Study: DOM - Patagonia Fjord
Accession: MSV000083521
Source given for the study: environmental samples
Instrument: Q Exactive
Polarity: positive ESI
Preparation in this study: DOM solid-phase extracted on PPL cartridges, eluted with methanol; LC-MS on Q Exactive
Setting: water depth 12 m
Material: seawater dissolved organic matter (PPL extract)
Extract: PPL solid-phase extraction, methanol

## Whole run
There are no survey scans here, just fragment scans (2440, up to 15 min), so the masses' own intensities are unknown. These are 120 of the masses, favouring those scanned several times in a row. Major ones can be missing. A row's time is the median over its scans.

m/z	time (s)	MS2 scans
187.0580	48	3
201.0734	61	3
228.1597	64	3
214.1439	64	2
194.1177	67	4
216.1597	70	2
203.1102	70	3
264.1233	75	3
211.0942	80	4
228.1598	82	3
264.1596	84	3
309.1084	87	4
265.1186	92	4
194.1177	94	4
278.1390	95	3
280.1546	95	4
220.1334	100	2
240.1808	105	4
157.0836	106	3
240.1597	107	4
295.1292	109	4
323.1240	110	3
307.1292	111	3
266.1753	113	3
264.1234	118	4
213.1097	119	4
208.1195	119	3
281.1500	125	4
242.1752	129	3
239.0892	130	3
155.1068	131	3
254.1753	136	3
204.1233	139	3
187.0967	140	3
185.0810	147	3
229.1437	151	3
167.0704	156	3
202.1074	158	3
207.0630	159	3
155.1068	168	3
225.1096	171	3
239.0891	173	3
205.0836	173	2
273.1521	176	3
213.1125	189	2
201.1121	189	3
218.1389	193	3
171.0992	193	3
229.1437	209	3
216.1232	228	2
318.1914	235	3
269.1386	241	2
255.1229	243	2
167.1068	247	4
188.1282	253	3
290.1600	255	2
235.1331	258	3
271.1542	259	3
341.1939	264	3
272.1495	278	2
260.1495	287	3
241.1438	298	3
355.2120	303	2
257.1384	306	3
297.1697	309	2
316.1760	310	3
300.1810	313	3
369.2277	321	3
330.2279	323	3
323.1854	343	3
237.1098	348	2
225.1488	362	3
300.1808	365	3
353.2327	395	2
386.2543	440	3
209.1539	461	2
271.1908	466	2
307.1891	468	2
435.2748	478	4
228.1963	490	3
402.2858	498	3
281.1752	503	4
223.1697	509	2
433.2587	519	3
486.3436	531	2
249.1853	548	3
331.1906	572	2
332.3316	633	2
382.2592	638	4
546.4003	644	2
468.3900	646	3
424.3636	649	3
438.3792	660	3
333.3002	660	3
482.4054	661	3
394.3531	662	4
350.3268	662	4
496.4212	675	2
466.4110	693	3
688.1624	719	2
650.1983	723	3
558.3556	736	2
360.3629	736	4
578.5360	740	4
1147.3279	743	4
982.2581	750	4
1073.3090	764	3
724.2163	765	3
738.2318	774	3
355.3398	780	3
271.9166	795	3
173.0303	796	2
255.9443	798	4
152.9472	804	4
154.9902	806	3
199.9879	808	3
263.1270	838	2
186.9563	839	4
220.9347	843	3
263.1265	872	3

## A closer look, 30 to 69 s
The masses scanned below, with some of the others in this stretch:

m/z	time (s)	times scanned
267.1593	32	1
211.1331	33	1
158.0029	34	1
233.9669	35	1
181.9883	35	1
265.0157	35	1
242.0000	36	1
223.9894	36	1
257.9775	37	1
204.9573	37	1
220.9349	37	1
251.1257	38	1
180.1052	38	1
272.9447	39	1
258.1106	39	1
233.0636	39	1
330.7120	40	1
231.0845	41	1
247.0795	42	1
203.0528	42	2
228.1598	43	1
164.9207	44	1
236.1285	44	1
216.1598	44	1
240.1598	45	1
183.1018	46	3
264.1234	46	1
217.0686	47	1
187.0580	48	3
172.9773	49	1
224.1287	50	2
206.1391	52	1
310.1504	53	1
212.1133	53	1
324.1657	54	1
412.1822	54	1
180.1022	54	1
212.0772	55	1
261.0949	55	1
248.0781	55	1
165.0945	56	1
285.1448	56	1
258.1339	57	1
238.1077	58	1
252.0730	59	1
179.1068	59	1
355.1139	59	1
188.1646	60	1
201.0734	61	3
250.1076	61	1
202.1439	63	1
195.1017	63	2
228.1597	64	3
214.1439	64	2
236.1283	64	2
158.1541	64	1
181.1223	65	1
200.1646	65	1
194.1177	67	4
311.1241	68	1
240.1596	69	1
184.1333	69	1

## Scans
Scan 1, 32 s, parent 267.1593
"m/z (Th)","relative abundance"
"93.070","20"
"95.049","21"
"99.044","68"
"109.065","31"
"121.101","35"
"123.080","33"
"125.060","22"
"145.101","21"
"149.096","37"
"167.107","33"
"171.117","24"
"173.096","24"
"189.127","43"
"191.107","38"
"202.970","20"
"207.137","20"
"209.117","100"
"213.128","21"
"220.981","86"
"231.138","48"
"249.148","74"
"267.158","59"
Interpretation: Likely formula C15H22O4 ([M+H]+, ion C15H23O4+).
Fragment ions:
  m/z 93.070 C7H9+
  m/z 95.049 C6H7O+
  m/z 99.044 C5H7O2+
  m/z 109.065 C7H9O+
  m/z 125.060 C7H9O2+
  m/z 167.107 C10H15O2+
  m/z 171.117 C13H15+
  m/z 173.096 C12H13O+
  m/z 189.127 C13H17O+ loss of C2H6O3
  m/z 191.107 C12H15O2+ loss of C3H8O2
  m/z 207.137 C13H19O2+ loss of C2H4O2
  m/z 209.117 C12H17O3+ loss of C3H6O
  m/z 213.128 C15H17O+ loss of 3 H2O
  m/z 231.138 C15H19O2+ loss of 2 H2O
  m/z 249.148 C15H21O3+ loss of H2O
  m/z 267.158 C15H23O4+ precursor

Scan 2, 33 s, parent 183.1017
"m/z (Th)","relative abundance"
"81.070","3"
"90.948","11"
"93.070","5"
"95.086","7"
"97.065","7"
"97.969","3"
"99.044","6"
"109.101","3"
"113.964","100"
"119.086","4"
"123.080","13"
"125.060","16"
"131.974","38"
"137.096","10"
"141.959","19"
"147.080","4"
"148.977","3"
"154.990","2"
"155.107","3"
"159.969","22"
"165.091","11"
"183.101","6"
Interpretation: Reads as inorganic or metal-containing ion.

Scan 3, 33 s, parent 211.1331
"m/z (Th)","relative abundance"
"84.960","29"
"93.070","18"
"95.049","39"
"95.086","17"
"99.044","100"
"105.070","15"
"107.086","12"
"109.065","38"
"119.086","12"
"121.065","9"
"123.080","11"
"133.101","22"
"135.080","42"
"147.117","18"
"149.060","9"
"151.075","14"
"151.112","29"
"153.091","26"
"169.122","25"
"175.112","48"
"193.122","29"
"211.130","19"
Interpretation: The ion is C12H19O3+.
Fragment ions:
  m/z 93.070 C7H9+
  m/z 95.049 C6H7O+
  m/z 95.086 C7H11+
  m/z 99.044 C5H7O2+
  m/z 105.070 C8H9+
  m/z 107.086 C8H11+
  m/z 109.065 C7H9O+
  m/z 119.086 C9H11+ loss of C3H8O3
  m/z 121.065 C8H9O+ loss of C4H10O2
  m/z 147.117 C11H15+ loss of CH2O2 + H2O
  m/z 149.060 C9H9O2+
  m/z 151.075 C9H11O2+ loss of C3H8O
  m/z 151.112 C10H15O+ loss of C2H4O2
  m/z 153.091 C9H13O2+ loss of C3H6O
  m/z 169.122 C10H17O2+ loss of C2H2O
  m/z 175.112 C12H15O+ loss of 2 H2O
  m/z 193.122 C12H17O2+ loss of H2O
  m/z 211.130 C12H19O3+ precursor

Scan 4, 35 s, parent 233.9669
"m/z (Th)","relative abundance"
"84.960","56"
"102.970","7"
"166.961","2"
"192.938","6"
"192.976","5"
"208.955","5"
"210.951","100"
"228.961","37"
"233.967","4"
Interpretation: Reads as inorganic or metal-containing ion.

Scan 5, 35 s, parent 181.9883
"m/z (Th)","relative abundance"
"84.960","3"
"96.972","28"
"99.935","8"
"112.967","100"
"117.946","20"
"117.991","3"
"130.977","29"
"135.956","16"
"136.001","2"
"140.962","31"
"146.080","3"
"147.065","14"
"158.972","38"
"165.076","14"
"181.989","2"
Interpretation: Reads as inorganic or metal-containing ion.

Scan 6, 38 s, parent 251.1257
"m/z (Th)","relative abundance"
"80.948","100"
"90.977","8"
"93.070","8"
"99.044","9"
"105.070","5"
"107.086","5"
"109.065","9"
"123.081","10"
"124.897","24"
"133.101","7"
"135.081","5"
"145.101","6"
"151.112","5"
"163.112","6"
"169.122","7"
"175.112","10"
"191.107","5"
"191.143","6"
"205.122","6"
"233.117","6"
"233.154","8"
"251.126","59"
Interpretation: Best ion formula, uncertain: C12H20NaO4+. This spectrum alone may not be enough to confirm it. Much of the strong signal is not assigned to this ion.

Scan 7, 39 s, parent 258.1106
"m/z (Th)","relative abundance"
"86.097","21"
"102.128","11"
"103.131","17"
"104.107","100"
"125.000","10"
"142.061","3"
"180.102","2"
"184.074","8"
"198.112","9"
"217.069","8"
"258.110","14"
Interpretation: Small ions: 104.107 C5H14NO+, 102.128 C6H16N+, 86.097 C5H12N+. Candidate ion formulas, none certain: C8H21NO6P+ 0.47; C10H21KNO4+ 0.17; C13H17NNaO3+ 0.08. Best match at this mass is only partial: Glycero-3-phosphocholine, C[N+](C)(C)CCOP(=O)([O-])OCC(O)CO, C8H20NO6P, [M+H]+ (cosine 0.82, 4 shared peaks).

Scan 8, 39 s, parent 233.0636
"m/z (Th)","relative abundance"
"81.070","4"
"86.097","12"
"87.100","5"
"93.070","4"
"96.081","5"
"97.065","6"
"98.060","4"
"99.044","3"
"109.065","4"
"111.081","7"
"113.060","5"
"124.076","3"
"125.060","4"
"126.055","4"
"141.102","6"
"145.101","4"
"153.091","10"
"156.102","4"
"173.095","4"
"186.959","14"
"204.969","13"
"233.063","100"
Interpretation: Small ions: 126.055 C6H8NO2+, 109.065 C7H9O+, 98.060 C5H8NO+, 93.070 C7H9+, 81.070 C6H9+.

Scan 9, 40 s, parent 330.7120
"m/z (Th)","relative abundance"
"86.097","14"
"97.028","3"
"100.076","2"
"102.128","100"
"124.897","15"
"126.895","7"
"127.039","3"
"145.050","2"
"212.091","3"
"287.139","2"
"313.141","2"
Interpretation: Small ions: 102.128 C6H16N+, 86.097 C5H12N+.

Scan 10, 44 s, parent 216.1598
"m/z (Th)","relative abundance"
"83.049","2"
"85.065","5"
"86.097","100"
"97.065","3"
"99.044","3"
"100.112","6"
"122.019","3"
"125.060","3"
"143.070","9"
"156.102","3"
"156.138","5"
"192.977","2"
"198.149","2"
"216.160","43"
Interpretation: Likely formula C11H21NO3 ([M+H]+, ion C11H22NO3+).
Structure candidates for C11H21NO3 [M+H]+, most likely first:
  0.08 CC(=O)CC(C)NC(CC(C)C)C(=O)O
  0.05 Ethyl 3-(N-butylacetamido)propionate, CCCCN(CCC(=O)OCC)C(C)=O
  0.03 4-methyl-2-(pentanoylamino)pentanoic acid, CCCCC(=O)NC(CC(C)C)C(=O)O (in silico)
  0.84 none of these
Fragment ions:
  m/z 85.065 C5H9O+
  m/z 86.097 C5H12N+
  m/z 100.112 C6H14N+
  m/z 143.070 C7H11O3+ loss of C4H11N
  m/z 156.138 C9H18NO+ loss of C2H4O2
  m/z 216.160 C11H22NO3+ precursor

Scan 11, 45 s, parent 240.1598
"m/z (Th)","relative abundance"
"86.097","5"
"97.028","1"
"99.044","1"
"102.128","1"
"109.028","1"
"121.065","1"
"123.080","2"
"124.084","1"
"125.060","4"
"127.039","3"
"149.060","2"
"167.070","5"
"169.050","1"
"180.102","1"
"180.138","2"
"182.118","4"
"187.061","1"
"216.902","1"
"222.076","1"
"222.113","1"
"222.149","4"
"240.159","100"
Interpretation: The ion is C13H22NO3+.
Fragment ions:
  m/z 86.097 C5H12N+
  m/z 97.028 C5H5O2+
  m/z 99.044 C5H7O2+
  m/z 102.128 C6H16N+
  m/z 109.028 C6H5O2+
  m/z 121.065 C8H9O+
  m/z 125.060 C7H9O2+
  m/z 127.039 C6H7O3+
  m/z 167.070 C9H11O3+ loss of C4H11N
  m/z 180.102 C10H14NO2+ loss of C3H8O
  m/z 180.138 C11H18NO+ loss of C2H4O2
  m/z 182.118 C10H16NO2+ loss of C3H6O
  m/z 222.149 C13H20NO2+ loss of H2O
  m/z 240.159 C13H22NO3+ precursor

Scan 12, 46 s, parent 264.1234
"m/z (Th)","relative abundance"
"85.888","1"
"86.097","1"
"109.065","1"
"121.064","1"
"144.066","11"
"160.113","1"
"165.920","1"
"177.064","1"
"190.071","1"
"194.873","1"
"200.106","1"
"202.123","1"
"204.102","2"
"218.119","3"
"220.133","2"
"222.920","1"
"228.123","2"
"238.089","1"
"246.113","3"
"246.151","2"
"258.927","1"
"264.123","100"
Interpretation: The ion is C14H18NO4+.
Structure candidates for C14H17NO4 [M+H]+, most likely first:
  0.36 2-morpholin-4-yl-4-oxo-4-phenylbutanoic acid, O=C(CC(C(=O)O)N1CCOCC1)c1ccccc1
  0.64 none of these
Fragment ions:
  m/z 86.097 C5H12N+
  m/z 109.065 C7H9O+
  m/z 144.066 C6H10NO3+
  m/z 160.113 C11H14N+
  m/z 200.106 C13H14NO+ loss of CH2O2 + H2O
  m/z 202.123 C13H16NO+ loss of CH2O3
  m/z 204.102 C12H14NO2+ loss of C2H4O2
  m/z 220.133 C13H18NO2+ loss of CO2
  m/z 246.113 C14H16NO3+ loss of H2O
  m/z 264.123 C14H18NO4+ precursor

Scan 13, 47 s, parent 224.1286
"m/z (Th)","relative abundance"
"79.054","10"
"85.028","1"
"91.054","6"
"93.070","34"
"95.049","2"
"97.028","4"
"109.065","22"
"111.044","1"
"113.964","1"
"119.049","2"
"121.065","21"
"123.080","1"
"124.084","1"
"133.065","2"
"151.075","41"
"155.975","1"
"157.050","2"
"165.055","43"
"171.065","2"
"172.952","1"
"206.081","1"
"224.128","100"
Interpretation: The ion is C12H18NO3+.
Fragment ions:
  m/z 79.054 C6H7+
  m/z 91.054 C7H7+
  m/z 93.070 C7H9+
  m/z 95.049 C6H7O+
  m/z 97.028 C5H5O2+
  m/z 109.065 C7H9O+
  m/z 121.065 C8H9O+
  m/z 133.065 C9H9O+ loss of C3H9NO2
  m/z 151.075 C9H11O2+ loss of C3H7NO
  m/z 165.055 C9H9O3+ loss of C3H9N
  m/z 224.128 C12H18NO3+ precursor

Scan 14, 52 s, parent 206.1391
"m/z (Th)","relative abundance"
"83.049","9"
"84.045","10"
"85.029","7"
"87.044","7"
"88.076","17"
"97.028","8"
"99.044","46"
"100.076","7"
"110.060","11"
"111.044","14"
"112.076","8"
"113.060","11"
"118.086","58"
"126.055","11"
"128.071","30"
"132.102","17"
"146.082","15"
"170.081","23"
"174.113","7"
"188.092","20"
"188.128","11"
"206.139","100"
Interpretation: The ion is C9H20NO4+.
Fragment ions:
  m/z 83.049 C5H7O+
  m/z 84.045 C4H6NO+
  m/z 85.029 C4H5O2+
  m/z 87.044 C4H7O2+
  m/z 88.076 C4H10NO+
  m/z 97.028 C5H5O2+
  m/z 99.044 C5H7O2+
  m/z 100.076 C5H10NO+
  m/z 110.060 C6H8NO+
  m/z 111.044 C6H7O2+
  m/z 112.076 C6H10NO+
  m/z 113.060 C6H9O2+
  m/z 118.086 C5H12NO2+ loss of C4H8O2
  m/z 126.055 C6H8NO2+
  m/z 128.071 C6H10NO2+
  m/z 132.102 C6H14NO2+ loss of C3H6O2
  m/z 146.082 C6H12NO3+ loss of C3H8O
  m/z 174.113 C8H16NO3+ loss of CH4O
  m/z 188.128 C9H18NO3+ loss of H2O
  m/z 206.139 C9H20NO4+ precursor

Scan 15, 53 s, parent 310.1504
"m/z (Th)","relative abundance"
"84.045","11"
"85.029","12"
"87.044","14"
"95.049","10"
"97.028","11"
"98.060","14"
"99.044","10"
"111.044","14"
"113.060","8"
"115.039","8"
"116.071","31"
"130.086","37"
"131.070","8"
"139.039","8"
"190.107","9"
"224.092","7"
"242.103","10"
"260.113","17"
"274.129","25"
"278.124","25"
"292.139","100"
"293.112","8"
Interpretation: Likely formula C12H23NO8 ([M+H]+, ion C12H24NO8+).
Fragment ions:
  m/z 84.045 C4H6NO+
  m/z 85.029 C4H5O2+
  m/z 87.044 C4H7O2+
  m/z 95.049 C6H7O+
  m/z 97.028 C5H5O2+
  m/z 98.060 C5H8NO+
  m/z 99.044 C5H7O2+
  m/z 111.044 C6H7O2+
  m/z 113.060 C6H9O2+
  m/z 115.039 C5H7O3+
  m/z 116.071 C5H10NO2+
  m/z 130.086 C6H12NO2+
  m/z 131.070 C6H11O3+
  m/z 139.039 C7H7O3+
  m/z 190.107 C8H16NO4+
  m/z 224.092 C11H14NO4+
  m/z 242.103 C11H16NO5+
  m/z 260.113 C11H18NO6+
  m/z 274.129 C12H20NO6+ loss of 2 H2O
  m/z 278.124 C11H20NO7+ loss of CH4O
  m/z 292.139 C12H22NO7+ loss of H2O

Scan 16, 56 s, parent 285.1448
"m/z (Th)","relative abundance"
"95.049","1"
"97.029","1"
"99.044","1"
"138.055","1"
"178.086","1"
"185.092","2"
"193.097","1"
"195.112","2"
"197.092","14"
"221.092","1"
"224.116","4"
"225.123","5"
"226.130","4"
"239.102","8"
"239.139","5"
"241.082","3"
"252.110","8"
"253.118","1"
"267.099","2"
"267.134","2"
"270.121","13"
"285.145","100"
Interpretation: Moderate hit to Palythene, CC=CNC1=C(OC)C(=NCC(=O)O)CC(O)(CO)C1; C13H20N2O5 as [M+H]+. The formula is firmer than the structure. Ambiguous: CCC=NC1=C(OC)C(=NCC(=O)O)CC(O)(CO)C1 fits too. Class: Organic acids and derivatives / Carboxylic acids and derivatives.
Fragment ions:
  m/z 138.055 C7H8NO2+
  m/z 178.086 C10H12NO2+
  m/z 195.112 C10H15N2O2+ loss of C3H6O3
  m/z 197.092 C9H13N2O3+ loss of C4H8O2
  m/z 224.116 C11H16N2O3+•
  m/z 226.130 C11H18N2O3+•
  m/z 239.102 C11H15N2O4+ loss of C2H6O
  m/z 241.082 C10H13N2O5+ loss of C3H8
  m/z 267.134 C13H19N2O4+ loss of H2O
  m/z 270.121 C12H18N2O5+•
  m/z 285.145 C13H21N2O5+ precursor

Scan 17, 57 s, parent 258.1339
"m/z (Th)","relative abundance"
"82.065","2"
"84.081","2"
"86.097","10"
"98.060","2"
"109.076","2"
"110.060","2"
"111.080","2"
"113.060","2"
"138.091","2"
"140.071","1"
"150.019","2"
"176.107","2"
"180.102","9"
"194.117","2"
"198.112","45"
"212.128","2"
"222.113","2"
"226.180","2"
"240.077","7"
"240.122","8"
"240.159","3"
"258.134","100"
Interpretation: The ion is C12H20NO5+.
Fragment ions:
  m/z 86.097 C5H12N+
  m/z 98.060 C5H8NO+
  m/z 111.080 C7H11O+
  m/z 113.060 C6H9O2+
  m/z 138.091 C8H12NO+
  m/z 180.102 C10H14NO2+ loss of C2H6O3
  m/z 198.112 C10H16NO3+ loss of C2H4O2
  m/z 212.128 C11H18NO3+ loss of CH2O2
  m/z 222.113 C12H16NO3+ loss of 2 H2O
  m/z 258.134 C12H20NO5+ precursor

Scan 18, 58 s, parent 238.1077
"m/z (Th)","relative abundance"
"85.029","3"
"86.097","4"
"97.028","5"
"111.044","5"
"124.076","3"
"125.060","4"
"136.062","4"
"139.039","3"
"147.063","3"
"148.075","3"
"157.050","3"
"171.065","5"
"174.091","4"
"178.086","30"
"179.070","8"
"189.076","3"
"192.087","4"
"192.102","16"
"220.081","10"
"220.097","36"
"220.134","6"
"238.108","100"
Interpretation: The ion is C12H16NO4+.
Fragment ions:
  m/z 85.029 C4H5O2+
  m/z 86.097 C5H12N+
  m/z 97.028 C5H5O2+
  m/z 111.044 C6H7O2+
  m/z 124.076 C7H10NO+
  m/z 125.060 C7H9O2+
  m/z 139.039 C7H7O3+ loss of C5H9NO
  m/z 148.075 C9H10NO+ loss of C3H6O3
  m/z 157.050 C7H9O4+ loss of C5H7N
  m/z 171.065 C8H11O4+ loss of C4H5N
  m/z 174.091 C11H12NO+ loss of CH2O2 + H2O
  m/z 178.086 C10H12NO2+ loss of C2H4O2
  m/z 179.070 C10H11O3+ loss of C2H5NO
  m/z 192.102 C11H14NO2+ loss of CH2O2
  m/z 220.097 C12H14NO3+ loss of H2O
  m/z 238.108 C12H16NO4+ precursor

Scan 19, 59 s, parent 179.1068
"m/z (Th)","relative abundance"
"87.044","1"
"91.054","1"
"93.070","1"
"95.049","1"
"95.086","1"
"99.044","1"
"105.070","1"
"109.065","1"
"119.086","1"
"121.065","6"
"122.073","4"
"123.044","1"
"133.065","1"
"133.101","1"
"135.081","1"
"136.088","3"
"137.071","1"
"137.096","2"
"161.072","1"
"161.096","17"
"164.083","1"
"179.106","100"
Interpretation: Likely formula C11H14O2 ([M+H]+, ion C11H15O2+).
Fragment ions:
  m/z 93.070 C7H9+ loss of C4H6O2
  m/z 95.086 C7H11+ loss of C4H4O2
  m/z 99.044 C5H7O2+ loss of C6H8
  m/z 105.070 C8H9+ loss of C3H6O2
  m/z 119.086 C9H11+ loss of C2H4O2
  m/z 121.065 C8H9O+ loss of C3H6O
  m/z 122.073 C8H10O+•
  m/z 136.088 C9H12O+•
  m/z 137.096 C9H13O+ loss of C2H2O
  m/z 161.096 C11H13O+ loss of H2O
  m/z 179.106 C11H15O2+ precursor

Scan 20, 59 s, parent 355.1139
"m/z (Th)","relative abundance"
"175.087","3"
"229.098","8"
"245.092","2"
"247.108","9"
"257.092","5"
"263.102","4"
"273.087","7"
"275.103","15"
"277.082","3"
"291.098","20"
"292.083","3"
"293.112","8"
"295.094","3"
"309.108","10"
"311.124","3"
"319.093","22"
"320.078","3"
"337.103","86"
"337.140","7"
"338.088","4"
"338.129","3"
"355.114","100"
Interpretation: Likely formula C15H18N2O8 ([M+H]+, ion C15H19N2O8+).
Structure candidates for C15H18N2O8 [M+H]+, most likely first:
  0.08 O=C(O)CCCC(NC=CC1=CC(C(=O)O)=NC(C(=O)O)C1)C(=O)O (in silico)
  0.04 Nc1c(CC(=O)O)c(N)c(CC(=O)O)c(CC(=O)O)c1CCC(=O)O
  0.03 Nc1c(CCC(=O)O)c(CC(=O)O)c(N)c(CC(=O)O)c1CC(=O)O
  0.85 none of these
Fragment ions:
  m/z 247.108 C13H15N2O3+
  m/z 257.092 C14H13N2O3+
  m/z 273.087 C14H13N2O4+
  m/z 275.103 C14H15N2O4+ loss of CH4O4
  m/z 291.098 C14H15N2O5+ loss of CH2O2 + H2O
  m/z 309.108 C14H17N2O6+ loss of CH2O2
  m/z 319.093 C15H15N2O6+ loss of 2 H2O
  m/z 337.103 C15H17N2O7+ loss of H2O
  m/z 338.088 C15H16NO8+ loss of NH3
  m/z 355.114 C15H19N2O8+ precursor

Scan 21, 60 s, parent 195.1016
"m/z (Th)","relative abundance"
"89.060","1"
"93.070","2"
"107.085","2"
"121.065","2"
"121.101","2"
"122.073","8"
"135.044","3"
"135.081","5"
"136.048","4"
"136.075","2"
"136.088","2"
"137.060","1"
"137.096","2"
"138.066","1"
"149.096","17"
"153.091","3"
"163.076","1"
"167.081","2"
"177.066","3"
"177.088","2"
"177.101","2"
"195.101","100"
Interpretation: Likely formula C11H14O3 ([M+H]+, ion C11H15O3+).
Structure candidates for C11H14O3 [M+H]+, most likely first:
  0.15 Anisyl propionate, CCC(=O)OCc1ccc(OC)cc1
  0.85 none of these
Fragment ions:
  m/z 93.070 C7H9+
  m/z 107.085 C8H11+ loss of C3H4O3
  m/z 121.065 C8H9O+ loss of C3H6O2
  m/z 122.073 C8H10O+•
  m/z 135.044 C8H7O2+ loss of C3H8O
  m/z 136.088 C9H12O+•
  m/z 137.060 C8H9O2+ loss of C3H6O
  m/z 137.096 C9H13O+ loss of C2H2O2
  m/z 153.091 C9H13O2+ loss of C2H2O
  m/z 163.076 C10H11O2+ loss of CH4O
  m/z 195.101 C11H15O3+ precursor

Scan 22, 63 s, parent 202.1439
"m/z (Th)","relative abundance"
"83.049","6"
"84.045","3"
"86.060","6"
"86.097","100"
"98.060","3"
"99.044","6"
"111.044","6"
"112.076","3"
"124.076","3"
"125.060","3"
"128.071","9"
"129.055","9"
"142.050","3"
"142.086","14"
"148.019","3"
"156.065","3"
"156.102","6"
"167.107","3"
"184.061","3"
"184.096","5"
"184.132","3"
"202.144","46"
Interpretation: The ion is C10H20NO3+. Likely class: Carboxylic acids and derivatives.
Fragment ions:
  m/z 83.049 C5H7O+
  m/z 86.060 C4H8NO+
  m/z 86.097 C5H12N+
  m/z 99.044 C5H7O2+
  m/z 111.044 C6H7O2+
  m/z 128.071 C6H10NO2+ loss of C4H10O
  m/z 129.055 C6H9O3+ loss of C4H11N
  m/z 142.086 C7H12NO2+ loss of C3H8O
  m/z 156.102 C8H14NO2+ loss of C2H6O
  m/z 202.144 C10H20NO3+ precursor

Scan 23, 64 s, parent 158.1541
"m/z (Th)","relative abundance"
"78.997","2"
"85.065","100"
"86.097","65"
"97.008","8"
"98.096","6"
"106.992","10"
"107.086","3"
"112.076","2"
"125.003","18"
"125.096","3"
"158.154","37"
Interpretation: Likely formula C9H19NO ([M+H]+, ion C9H20NO+).
Structure candidates for C9H19NO [M+H]+, most likely first:
  0.24 5-(diethylamino)pentan-2-one, CCN(CC)CCCC(C)=O
  0.76 none of these
Fragment ions:
  m/z 85.065 C5H9O+ loss of C4H11N
  m/z 86.097 C5H12N+ loss of C4H8O
  m/z 98.096 C6H12N+ loss of C3H8O
  m/z 158.154 C9H20NO+ precursor

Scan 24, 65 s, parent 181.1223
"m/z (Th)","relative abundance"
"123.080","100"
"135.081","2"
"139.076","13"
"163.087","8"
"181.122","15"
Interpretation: The ion is C11H17O2+.
Fragment ions:
  m/z 139.076 C8H11O2+ loss of C3H6
  m/z 181.122 C11H17O2+ precursor

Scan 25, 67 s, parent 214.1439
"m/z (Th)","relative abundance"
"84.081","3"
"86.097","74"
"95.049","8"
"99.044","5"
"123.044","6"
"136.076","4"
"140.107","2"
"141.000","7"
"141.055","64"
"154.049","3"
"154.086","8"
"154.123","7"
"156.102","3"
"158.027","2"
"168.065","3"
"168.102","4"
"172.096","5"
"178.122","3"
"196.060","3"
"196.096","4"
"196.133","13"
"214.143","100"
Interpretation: The ion is C11H20NO3+.
Fragment ions:
  m/z 84.081 C5H10N+
  m/z 86.097 C5H12N+
  m/z 95.049 C6H7O+
  m/z 99.044 C5H7O2+
  m/z 136.076 C8H10NO+
  m/z 141.055 C7H9O3+ loss of C4H11N
  m/z 154.086 C8H12NO2+ loss of C3H8O
  m/z 154.123 C9H16NO+ loss of C2H4O2
  m/z 156.102 C8H14NO2+ loss of C3H6O
  m/z 168.102 C9H14NO2+ loss of C2H6O
  m/z 172.096 C8H14NO3+ loss of C3H6
  m/z 196.133 C11H18NO2+ loss of H2O
  m/z 214.143 C11H20NO3+ precursor

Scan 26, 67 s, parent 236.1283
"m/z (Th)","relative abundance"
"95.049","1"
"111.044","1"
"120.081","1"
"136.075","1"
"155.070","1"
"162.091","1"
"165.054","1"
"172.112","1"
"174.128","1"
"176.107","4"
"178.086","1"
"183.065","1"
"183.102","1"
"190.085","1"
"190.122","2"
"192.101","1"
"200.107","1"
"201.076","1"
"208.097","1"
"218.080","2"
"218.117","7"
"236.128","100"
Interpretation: The ion is C13H18NO3+.
Structure candidates for C13H17NO3 [M+H]+, most likely first:
  0.16 Virosine B, O=C1C=C2CC3C(O)CC2(O1)C1CCCCN31
  0.04 O=C1C=C2CC(O)C3CC2(O1)C1CCCCN31
  0.03 O=C1C=C2C(O)CC3CC2(O1)C1CCCCN31
  0.77 none of these
Fragment ions:
  m/z 95.049 C6H7O+
  m/z 111.044 C6H7O2+
  m/z 120.081 C8H10N+
  m/z 136.075 C8H10NO+
  m/z 155.070 C8H11O3+ loss of C5H7N
  m/z 162.091 C10H12NO+ loss of C3H6O2
  m/z 165.054 C9H9O3+ loss of C4H9N
  m/z 172.112 C12H14N+ loss of CH2O2 + H2O
  m/z 174.128 C12H16N+ loss of CH2O3
  m/z 176.107 C11H14NO+ loss of C2H4O2
  m/z 178.086 C10H12NO2+ loss of C3H6O
  m/z 183.102 C10H15O3+ loss of C3H3N
  m/z 190.122 C12H16NO+ loss of CH2O2
  m/z 200.107 C13H14NO+ loss of 2 H2O
  m/z 208.097 C11H14NO3+ loss of C2H4
  m/z 218.117 C13H16NO2+ loss of H2O
  m/z 236.128 C13H18NO3+ precursor

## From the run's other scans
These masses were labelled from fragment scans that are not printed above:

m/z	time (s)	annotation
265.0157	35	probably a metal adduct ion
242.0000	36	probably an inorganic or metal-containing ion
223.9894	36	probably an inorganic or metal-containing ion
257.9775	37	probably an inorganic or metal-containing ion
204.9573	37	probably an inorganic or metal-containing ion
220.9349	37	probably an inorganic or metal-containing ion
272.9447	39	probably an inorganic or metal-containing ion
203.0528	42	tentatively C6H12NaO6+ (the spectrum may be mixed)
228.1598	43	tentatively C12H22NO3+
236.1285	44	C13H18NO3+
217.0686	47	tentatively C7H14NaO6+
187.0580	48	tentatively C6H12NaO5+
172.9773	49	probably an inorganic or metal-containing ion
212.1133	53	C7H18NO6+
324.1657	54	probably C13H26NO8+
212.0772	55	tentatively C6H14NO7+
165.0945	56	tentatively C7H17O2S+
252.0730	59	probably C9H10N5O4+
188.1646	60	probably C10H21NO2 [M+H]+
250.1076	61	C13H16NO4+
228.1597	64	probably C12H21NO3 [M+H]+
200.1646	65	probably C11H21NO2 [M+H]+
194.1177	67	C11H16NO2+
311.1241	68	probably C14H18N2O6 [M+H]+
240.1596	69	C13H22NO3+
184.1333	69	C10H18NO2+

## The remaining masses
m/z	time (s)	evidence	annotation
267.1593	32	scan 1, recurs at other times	probably C15H22O4 [M+H]+ (perhaps background, or a peak's tail)
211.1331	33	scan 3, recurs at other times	C12H19O3+ (perhaps background, or a peak's tail)
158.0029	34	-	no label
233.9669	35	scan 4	probably an inorganic or metal-containing ion
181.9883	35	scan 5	probably an inorganic or metal-containing ion
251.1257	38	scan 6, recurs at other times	tentatively C12H20NaO4+ (the spectrum may be mixed) (perhaps background, or a peak's tail)
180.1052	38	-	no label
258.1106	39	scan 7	no label
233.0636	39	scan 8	no label
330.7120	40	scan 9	no label
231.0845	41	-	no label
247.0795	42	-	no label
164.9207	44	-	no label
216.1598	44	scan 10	probably C11H21NO3 [M+H]+
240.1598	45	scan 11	C13H22NO3+
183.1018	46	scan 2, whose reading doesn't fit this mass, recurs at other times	no label (perhaps background, or a peak's tail)
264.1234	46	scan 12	C14H18NO4+
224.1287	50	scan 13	C12H18NO3+
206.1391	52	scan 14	C9H20NO4+
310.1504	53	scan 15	probably C12H23NO8 [M+H]+
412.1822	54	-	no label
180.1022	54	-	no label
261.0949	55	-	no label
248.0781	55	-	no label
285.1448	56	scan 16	tentatively Palythene or an isomer, C13H20N2O5 [M+H]+
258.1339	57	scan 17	C12H20NO5+
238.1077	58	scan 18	C12H16NO4+
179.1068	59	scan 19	probably C11H14O2 [M+H]+
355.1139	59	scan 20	probably C15H18N2O8 [M+H]+
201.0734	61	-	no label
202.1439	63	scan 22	C10H20NO3+
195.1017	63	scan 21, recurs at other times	probably C11H14O3 [M+H]+ (perhaps background, or a peak's tail)
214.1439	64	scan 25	C11H20NO3+
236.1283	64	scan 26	C13H18NO3+
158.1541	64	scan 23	probably C9H19NO [M+H]+
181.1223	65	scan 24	C11H17O2+